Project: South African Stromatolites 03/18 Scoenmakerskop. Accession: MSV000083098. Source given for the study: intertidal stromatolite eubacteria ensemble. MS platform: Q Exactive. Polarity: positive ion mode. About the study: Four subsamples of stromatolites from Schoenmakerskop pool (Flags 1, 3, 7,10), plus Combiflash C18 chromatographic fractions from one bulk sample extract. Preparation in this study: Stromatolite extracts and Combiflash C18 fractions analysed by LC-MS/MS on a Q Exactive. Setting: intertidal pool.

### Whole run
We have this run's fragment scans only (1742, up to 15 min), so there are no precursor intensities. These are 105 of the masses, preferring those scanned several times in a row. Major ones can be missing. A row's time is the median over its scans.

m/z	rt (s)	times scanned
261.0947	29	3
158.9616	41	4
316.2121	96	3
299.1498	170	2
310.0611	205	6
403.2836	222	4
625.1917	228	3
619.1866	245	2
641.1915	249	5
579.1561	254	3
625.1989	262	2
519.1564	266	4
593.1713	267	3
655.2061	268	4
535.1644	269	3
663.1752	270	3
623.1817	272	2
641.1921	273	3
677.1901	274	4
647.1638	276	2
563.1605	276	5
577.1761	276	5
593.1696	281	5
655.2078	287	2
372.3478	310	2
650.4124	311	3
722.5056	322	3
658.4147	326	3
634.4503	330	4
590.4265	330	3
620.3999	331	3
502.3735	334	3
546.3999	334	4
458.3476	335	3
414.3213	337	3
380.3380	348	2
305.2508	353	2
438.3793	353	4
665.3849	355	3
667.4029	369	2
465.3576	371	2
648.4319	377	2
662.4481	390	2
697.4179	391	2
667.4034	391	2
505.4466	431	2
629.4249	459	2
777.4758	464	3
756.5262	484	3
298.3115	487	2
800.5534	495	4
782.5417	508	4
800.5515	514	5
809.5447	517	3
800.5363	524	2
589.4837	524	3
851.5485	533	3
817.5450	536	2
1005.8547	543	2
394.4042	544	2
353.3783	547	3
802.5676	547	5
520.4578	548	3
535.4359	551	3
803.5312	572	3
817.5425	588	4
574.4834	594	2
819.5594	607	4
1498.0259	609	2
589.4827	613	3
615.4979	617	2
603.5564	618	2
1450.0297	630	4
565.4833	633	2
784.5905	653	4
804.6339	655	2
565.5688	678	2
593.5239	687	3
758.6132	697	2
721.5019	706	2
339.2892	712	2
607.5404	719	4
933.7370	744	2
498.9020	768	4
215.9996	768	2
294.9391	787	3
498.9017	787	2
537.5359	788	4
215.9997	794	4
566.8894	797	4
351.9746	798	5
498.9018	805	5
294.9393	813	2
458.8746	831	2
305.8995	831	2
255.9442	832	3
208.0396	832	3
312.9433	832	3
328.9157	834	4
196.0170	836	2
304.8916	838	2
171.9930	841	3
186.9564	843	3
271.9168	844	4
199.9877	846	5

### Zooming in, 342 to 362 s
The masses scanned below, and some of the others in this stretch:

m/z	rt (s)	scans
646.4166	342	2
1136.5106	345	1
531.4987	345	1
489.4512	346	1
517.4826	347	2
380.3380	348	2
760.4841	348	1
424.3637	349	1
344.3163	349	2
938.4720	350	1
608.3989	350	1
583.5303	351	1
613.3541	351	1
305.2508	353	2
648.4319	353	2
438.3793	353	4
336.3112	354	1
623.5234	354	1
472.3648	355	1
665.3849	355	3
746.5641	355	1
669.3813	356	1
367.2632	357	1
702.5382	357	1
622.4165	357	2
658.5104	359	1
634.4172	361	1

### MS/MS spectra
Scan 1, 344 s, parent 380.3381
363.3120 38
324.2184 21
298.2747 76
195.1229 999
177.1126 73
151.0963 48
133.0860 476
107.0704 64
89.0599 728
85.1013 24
Tentatively 3,6,9,12-Tetraoxatetracosan-1-ol, CCCCCCCCCCCCOCCOCCOCCOCCO or a related isomer (C20H42O5, [M+NH4]+). (p = 0.68). Likely class: Organooxygen compounds.
Fragment ions:
298.2747 C18H36NO2+
195.1229 C8H19O5+
151.0963 C6H15O4+
107.0704 C4H11O3+

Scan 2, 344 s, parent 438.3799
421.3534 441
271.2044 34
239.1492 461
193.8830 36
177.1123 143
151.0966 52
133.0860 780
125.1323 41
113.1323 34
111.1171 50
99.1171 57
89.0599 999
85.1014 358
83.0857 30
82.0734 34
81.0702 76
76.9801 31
Likely formula C23H48O6 ([M+NH4]+, ion C23H52NO6+). (p = 0.98).
Fragment ions:
421.3534 C23H49O6+ (NH3 lost)
239.1492 C10H23O6+
151.0966 C6H15O4+
125.1323 C9H17+
111.1171 C8H15+
99.1171 C7H15+
85.1014 C6H13+
81.0702 C6H9+

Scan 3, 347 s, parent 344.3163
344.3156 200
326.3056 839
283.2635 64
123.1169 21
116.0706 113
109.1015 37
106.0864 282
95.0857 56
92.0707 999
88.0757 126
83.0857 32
Likely formula C20H41NO3 ([M+H]+, ion C20H42NO3+). (p = 0.96).
Fragment ions:
344.3156 C20H42NO3+ precursor
326.3056 C20H40NO2+ (H2O lost)
283.2635 C18H35O2+ (C2H7NO lost)
116.0706 C5H10NO2+
106.0864 C4H12NO2+
95.0857 C7H11+
92.0707 C3H10NO2+
88.0757 C4H10NO+

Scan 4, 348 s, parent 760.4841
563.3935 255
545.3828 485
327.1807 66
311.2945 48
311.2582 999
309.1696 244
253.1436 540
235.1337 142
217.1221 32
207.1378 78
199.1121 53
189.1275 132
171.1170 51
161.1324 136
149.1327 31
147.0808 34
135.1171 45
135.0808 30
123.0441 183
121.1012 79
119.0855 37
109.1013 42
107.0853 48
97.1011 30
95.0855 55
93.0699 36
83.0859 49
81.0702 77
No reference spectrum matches. Formula: undetermined. Low-mass fragments fit 171.1170 C13H15+, 161.1324 C12H17+, 123.0441 C7H7O2+, 121.1012 C9H13+, 95.0855 C7H11+, 81.0702 C6H9+.

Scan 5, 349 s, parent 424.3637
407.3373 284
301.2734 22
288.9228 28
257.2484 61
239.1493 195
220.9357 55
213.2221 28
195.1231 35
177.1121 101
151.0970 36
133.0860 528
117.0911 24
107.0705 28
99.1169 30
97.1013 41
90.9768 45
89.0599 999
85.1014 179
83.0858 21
[M+NH4]+ of C22H46O6; probably Laureth-5, CCCCCCCCCCCCOCCOCCOCCOCCOCCO or a near isomer. (p = 0.73).
Fragment ions:
407.3373 C22H47O6+ (NH3 lost)
239.1493 C10H23O6+
97.1013 C7H13+
85.1014 C6H13+

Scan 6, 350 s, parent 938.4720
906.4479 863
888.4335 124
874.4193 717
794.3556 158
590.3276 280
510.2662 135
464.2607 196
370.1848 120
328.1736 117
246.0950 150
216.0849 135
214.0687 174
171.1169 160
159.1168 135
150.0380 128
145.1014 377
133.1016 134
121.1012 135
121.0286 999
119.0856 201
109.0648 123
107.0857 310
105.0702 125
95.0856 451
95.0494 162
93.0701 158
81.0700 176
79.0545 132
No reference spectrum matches. Formula: undetermined. Losses from the precursor: CH4O to 906.4479. Low-mass fragments fit 171.1169 C13H15+, 159.1168 C12H15+, 145.1014 C11H13+, 133.1016 C10H13+, 121.1012 C9H13+, 119.0856 C9H11+, 109.0648 C7H9O+, 107.0857 C8H11+, 105.0702 C8H9+, 95.0856 C7H11+, 95.0494 C6H7O+, 93.0701 C7H9+, 81.0700 C6H9+, 79.0545 C6H7+.

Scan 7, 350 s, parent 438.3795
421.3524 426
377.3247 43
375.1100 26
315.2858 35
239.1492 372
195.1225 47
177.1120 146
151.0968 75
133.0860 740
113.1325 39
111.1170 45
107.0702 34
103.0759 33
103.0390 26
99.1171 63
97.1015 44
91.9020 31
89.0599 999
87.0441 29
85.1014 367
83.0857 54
Likely formula C23H48O6 ([M+NH4]+, ion C23H52NO6+). (p = 0.99). Likely class: Organooxygen compounds.
Fragment ions:
421.3524 C23H49O6+ (NH3 lost)
239.1492 C10H23O6+
195.1225 C8H19O5+
151.0968 C6H15O4+
111.1170 C8H15+
99.1171 C7H15+
97.1015 C7H13+
85.1014 C6H13+
83.0857 C6H11+

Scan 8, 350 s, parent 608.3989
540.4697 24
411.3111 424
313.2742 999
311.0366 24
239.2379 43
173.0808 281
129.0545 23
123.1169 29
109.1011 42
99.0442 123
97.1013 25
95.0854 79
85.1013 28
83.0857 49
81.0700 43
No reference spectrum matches. Tentative formulas, best first: C28H59NNaO11+ 0.24; C34H58NO6S+ 0.11. Low-mass fragments fit 99.0442 C5H7O2+, 95.0854 C7H11+.

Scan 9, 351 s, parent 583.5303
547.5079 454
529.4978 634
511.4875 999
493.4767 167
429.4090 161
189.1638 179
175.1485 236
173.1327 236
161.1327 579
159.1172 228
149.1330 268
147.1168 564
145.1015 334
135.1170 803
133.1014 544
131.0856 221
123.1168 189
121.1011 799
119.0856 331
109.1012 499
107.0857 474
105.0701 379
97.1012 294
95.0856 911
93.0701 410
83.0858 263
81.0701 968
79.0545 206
Ion formula probably C36H71O5+. (p = 0.84).
Fragment ions:
547.5079 C36H67O3+ (2 H2O lost)
529.4978 C36H65O2+ (3 H2O lost)
511.4875 C36H63O+
493.4767 C36H61+
189.1638 C14H21+
175.1485 C13H19+
173.1327 C13H17+
161.1327 C12H17+
159.1172 C12H15+
149.1330 C11H17+
147.1168 C11H15+
145.1015 C11H13+
135.1170 C10H15+
133.1014 C10H13+
131.0856 C10H11+
123.1168 C9H15+
121.1011 C9H13+
119.0856 C9H11+
109.1012 C8H13+
107.0857 C8H11+
105.0701 C8H9+
97.1012 C7H13+
95.0856 C7H11+
93.0701 C7H9+
83.0858 C6H11+
81.0701 C6H9+
79.0545 C6H7+

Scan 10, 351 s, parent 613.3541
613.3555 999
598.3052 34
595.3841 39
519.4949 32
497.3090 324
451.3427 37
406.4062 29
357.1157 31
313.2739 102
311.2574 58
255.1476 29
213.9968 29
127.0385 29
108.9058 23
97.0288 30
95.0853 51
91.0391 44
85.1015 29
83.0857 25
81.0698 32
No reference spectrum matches. Formula: undetermined. Low-mass fragments fit 97.0288 C5H5O2+, 95.0853 C7H11+, 91.0391 C3H7O3+, 85.1015 C6H13+, 83.0857 C6H11+, 81.0698 C6H9+.

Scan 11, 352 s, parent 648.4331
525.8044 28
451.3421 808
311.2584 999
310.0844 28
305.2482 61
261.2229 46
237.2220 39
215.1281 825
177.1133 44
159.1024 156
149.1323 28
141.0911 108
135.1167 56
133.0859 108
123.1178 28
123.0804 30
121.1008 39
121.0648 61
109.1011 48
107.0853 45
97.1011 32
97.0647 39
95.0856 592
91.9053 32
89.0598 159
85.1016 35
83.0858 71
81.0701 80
Ion formula probably C33H62NO11+. (p = 0.51).
Fragment ions:
451.3421 C27H47O5+
311.2584 C19H35O3+
305.2482 C20H33O2+
215.1281 C11H19O4+
177.1133 C8H17O4+
159.1024 C8H15O3+
141.0911 C8H13O2+
135.1167 C10H15+
133.0859 C6H13O3+
121.0648 C8H9O+
109.1011 C8H13+
107.0853 C8H11+
95.0856 C7H11+
89.0598 C4H9O2+
83.0858 C6H11+
81.0701 C6H9+

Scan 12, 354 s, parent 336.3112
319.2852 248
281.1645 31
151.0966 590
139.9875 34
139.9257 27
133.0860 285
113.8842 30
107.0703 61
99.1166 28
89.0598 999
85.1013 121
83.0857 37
Tentatively Triethylene Glycol Monododecyl Ether, CCCCCCCCCCCCOCCOCCOCCO or a related isomer (C18H38O4, [M+NH4]+). (p = 0.63).
Fragment ions:
319.2852 C18H39O4+ (NH3 lost)
151.0966 C6H15O4+
107.0703 C4H11O3+
85.1013 C6H13+

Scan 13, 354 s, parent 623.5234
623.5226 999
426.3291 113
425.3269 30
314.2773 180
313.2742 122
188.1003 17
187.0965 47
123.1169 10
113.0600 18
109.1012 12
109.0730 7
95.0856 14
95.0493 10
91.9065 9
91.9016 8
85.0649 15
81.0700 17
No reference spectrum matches. Formula: undetermined. Low-mass fragments fit 123.1169 C9H15+, 113.0600 C6H9O2+, 109.1012 C8H13+, 95.0856 C7H11+, 95.0493 C6H7O+, 85.0649 C5H9O+, 81.0700 C6H9+.

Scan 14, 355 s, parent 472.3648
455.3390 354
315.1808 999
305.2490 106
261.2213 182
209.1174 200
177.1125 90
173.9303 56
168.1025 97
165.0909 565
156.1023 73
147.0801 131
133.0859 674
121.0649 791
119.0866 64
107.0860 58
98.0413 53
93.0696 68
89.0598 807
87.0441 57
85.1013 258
Likely formula C26H46O6 ([M+NH4]+, ion C26H50NO6+). (p = 0.99).
Fragment ions:
455.3390 C26H47O6+ (NH3 lost)
315.1808 C16H27O6+
209.1174 C12H17O3+
168.1025 C9H14NO2+
165.0909 C10H13O2+
156.1023 C8H14NO2+
147.0801 C10H11O+
121.0649 C8H9O+
119.0866 C9H11+
107.0860 C8H11+
93.0696 C7H9+
87.0441 C4H7O2+
85.1013 C6H13+
Structure candidates for C26H46O6 [M+NH4]+, most likely first:
0.07 CCCCCCCC(C)(C)c1ccc(OCCOCCOCCOCCOCCO)cc1 (in silico)
0.06 CCCCCCCCCCc1ccc(OCCOCCOCCOCCOCCO)cc1 (in silico)
0.87 none of these

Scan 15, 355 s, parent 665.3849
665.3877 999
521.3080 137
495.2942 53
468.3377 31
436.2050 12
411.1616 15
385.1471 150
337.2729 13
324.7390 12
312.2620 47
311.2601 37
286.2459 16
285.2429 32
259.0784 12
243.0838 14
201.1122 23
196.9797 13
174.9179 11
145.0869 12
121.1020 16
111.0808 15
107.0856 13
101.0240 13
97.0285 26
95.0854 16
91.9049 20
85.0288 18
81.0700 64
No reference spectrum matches. Formula: undetermined. Low-mass fragments fit 111.0808 C7H11O+, 107.0856 C8H11+, 101.0240 C4H5O3+, 97.0285 C5H5O2+, 95.0854 C7H11+, 85.0288 C4H5O2+, 81.0700 C6H9+.

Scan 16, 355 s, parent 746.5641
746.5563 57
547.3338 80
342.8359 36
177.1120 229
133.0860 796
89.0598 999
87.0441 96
Likely formula C37H76O13 ([M+NH4]+, ion C37H80NO13+). (p = 0.89).
Fragment ions:
746.5563 C37H80NO13+ precursor
547.3338 C24H51O13+
177.1120 C8H17O4+
133.0860 C6H13O3+
89.0598 C4H9O2+
87.0441 C4H7O2+
Structure candidates for C37H76O13 [M+NH4]+, most likely first:
0.46 CCCCCCCCCCCCCOCCOCCOCCOCCOCCOCCOCCOCCOCCOCCOCCOCCO
0.04 CC(C)CCCCCCCCCCOCCOCCOCCOCCOCCOCCOCCOCCOCCOCCOCCOCCO
0.50 none of these

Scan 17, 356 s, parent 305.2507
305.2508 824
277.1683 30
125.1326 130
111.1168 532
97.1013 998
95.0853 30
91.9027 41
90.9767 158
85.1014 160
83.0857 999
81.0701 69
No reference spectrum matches. Formula: undetermined. Low-mass fragments fit 97.1013 C7H13+, 85.1014 C6H13+, 83.0857 C6H11+, 81.0701 C6H9+.

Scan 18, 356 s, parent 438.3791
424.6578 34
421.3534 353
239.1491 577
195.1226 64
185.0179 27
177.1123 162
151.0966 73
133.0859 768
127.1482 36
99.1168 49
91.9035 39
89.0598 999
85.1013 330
Likely formula C23H48O6 ([M+NH4]+, ion C23H52NO6+). (p = 0.98).
Fragment ions:
421.3534 C23H49O6+ (NH3 lost)
239.1491 C10H23O6+
195.1226 C8H19O5+
151.0966 C6H15O4+
99.1168 C7H15+
85.1013 C6H13+

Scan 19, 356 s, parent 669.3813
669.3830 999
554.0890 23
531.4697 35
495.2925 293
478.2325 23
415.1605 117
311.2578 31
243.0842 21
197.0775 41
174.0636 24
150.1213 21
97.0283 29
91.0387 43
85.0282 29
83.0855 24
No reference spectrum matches. Formula: undetermined. Low-mass fragments fit 97.0283 C5H5O2+, 91.0387 C3H7O3+, 85.0282 C4H5O2+, 83.0855 C6H11+.

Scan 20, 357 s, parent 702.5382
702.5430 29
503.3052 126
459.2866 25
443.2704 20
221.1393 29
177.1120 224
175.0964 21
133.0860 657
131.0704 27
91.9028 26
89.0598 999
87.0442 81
Likely formula C35H72O12 ([M+NH4]+, ion C35H76NO12+). (p = 0.86).
Fragment ions:
702.5430 C35H76NO12+ precursor
503.3052 C22H47O12+
177.1120 C8H17O4+
133.0860 C6H13O3+
89.0598 C4H9O2+
87.0442 C4H7O2+
Structure candidates for C35H72O12 [M+NH4]+, most likely first:
0.46 CCCCCCCCCCCCCOCCOCCOCCOCCOCCOCCOCCOCCOCCOCCOCCO
0.04 CC(C)CCCCCCCCCCOCCOCCOCCOCCOCCOCCOCCOCCOCCOCCOCCO
0.50 none of these

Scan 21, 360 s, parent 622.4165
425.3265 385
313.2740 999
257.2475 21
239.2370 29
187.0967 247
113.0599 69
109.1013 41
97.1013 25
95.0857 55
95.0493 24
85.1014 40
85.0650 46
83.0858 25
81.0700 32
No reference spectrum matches. Tentative formulas, best first: C31H60NO11+ 0.75. Top candidate: [M+NH4]+ of C31H56O11. If C31H60NO11+: fragments: 425.3265 C25H45O5+, 313.2740 C19H37O3+, 187.0967 C9H15O4+, 113.0599 C6H9O2+, 109.1013 C8H13+, 95.0857 C7H11+, 85.1014 C6H13+, 85.0650 C5H9O+.

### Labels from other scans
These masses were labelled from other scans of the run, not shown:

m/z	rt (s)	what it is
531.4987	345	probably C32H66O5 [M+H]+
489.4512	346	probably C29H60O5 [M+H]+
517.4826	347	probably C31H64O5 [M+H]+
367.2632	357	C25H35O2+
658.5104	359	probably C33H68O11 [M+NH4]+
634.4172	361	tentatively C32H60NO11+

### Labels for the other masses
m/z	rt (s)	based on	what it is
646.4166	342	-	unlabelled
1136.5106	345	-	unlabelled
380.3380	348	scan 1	tentatively 3,6,9,12-Tetraoxatetracosan-1-ol or an isomer, C20H42O5 [M+NH4]+, usually a lab contaminant
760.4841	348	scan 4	unlabelled
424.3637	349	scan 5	likely Laureth-5 or an isomer, C22H46O6 [M+NH4]+, usually a lab contaminant
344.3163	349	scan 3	probably C20H41NO3 [M+H]+
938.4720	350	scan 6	unlabelled
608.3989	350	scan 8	unlabelled
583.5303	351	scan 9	tentatively C36H71O5+
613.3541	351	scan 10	unlabelled
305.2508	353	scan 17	unlabelled
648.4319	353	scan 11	tentatively C33H62NO11+
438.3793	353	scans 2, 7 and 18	probably C23H48O6 [M+NH4]+, in a PEG-type series, so probably a contaminant
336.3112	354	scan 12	tentatively Triethylene Glycol Monododecyl Ether or an isomer, C18H38O4 [M+NH4]+, usually a lab contaminant
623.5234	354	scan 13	unlabelled
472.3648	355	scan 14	probably C26H46O6 [M+NH4]+
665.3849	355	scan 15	unlabelled
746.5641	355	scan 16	probably C37H76O13 [M+NH4]+
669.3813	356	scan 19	unlabelled
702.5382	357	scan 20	probably C35H72O12 [M+NH4]+
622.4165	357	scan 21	unlabelled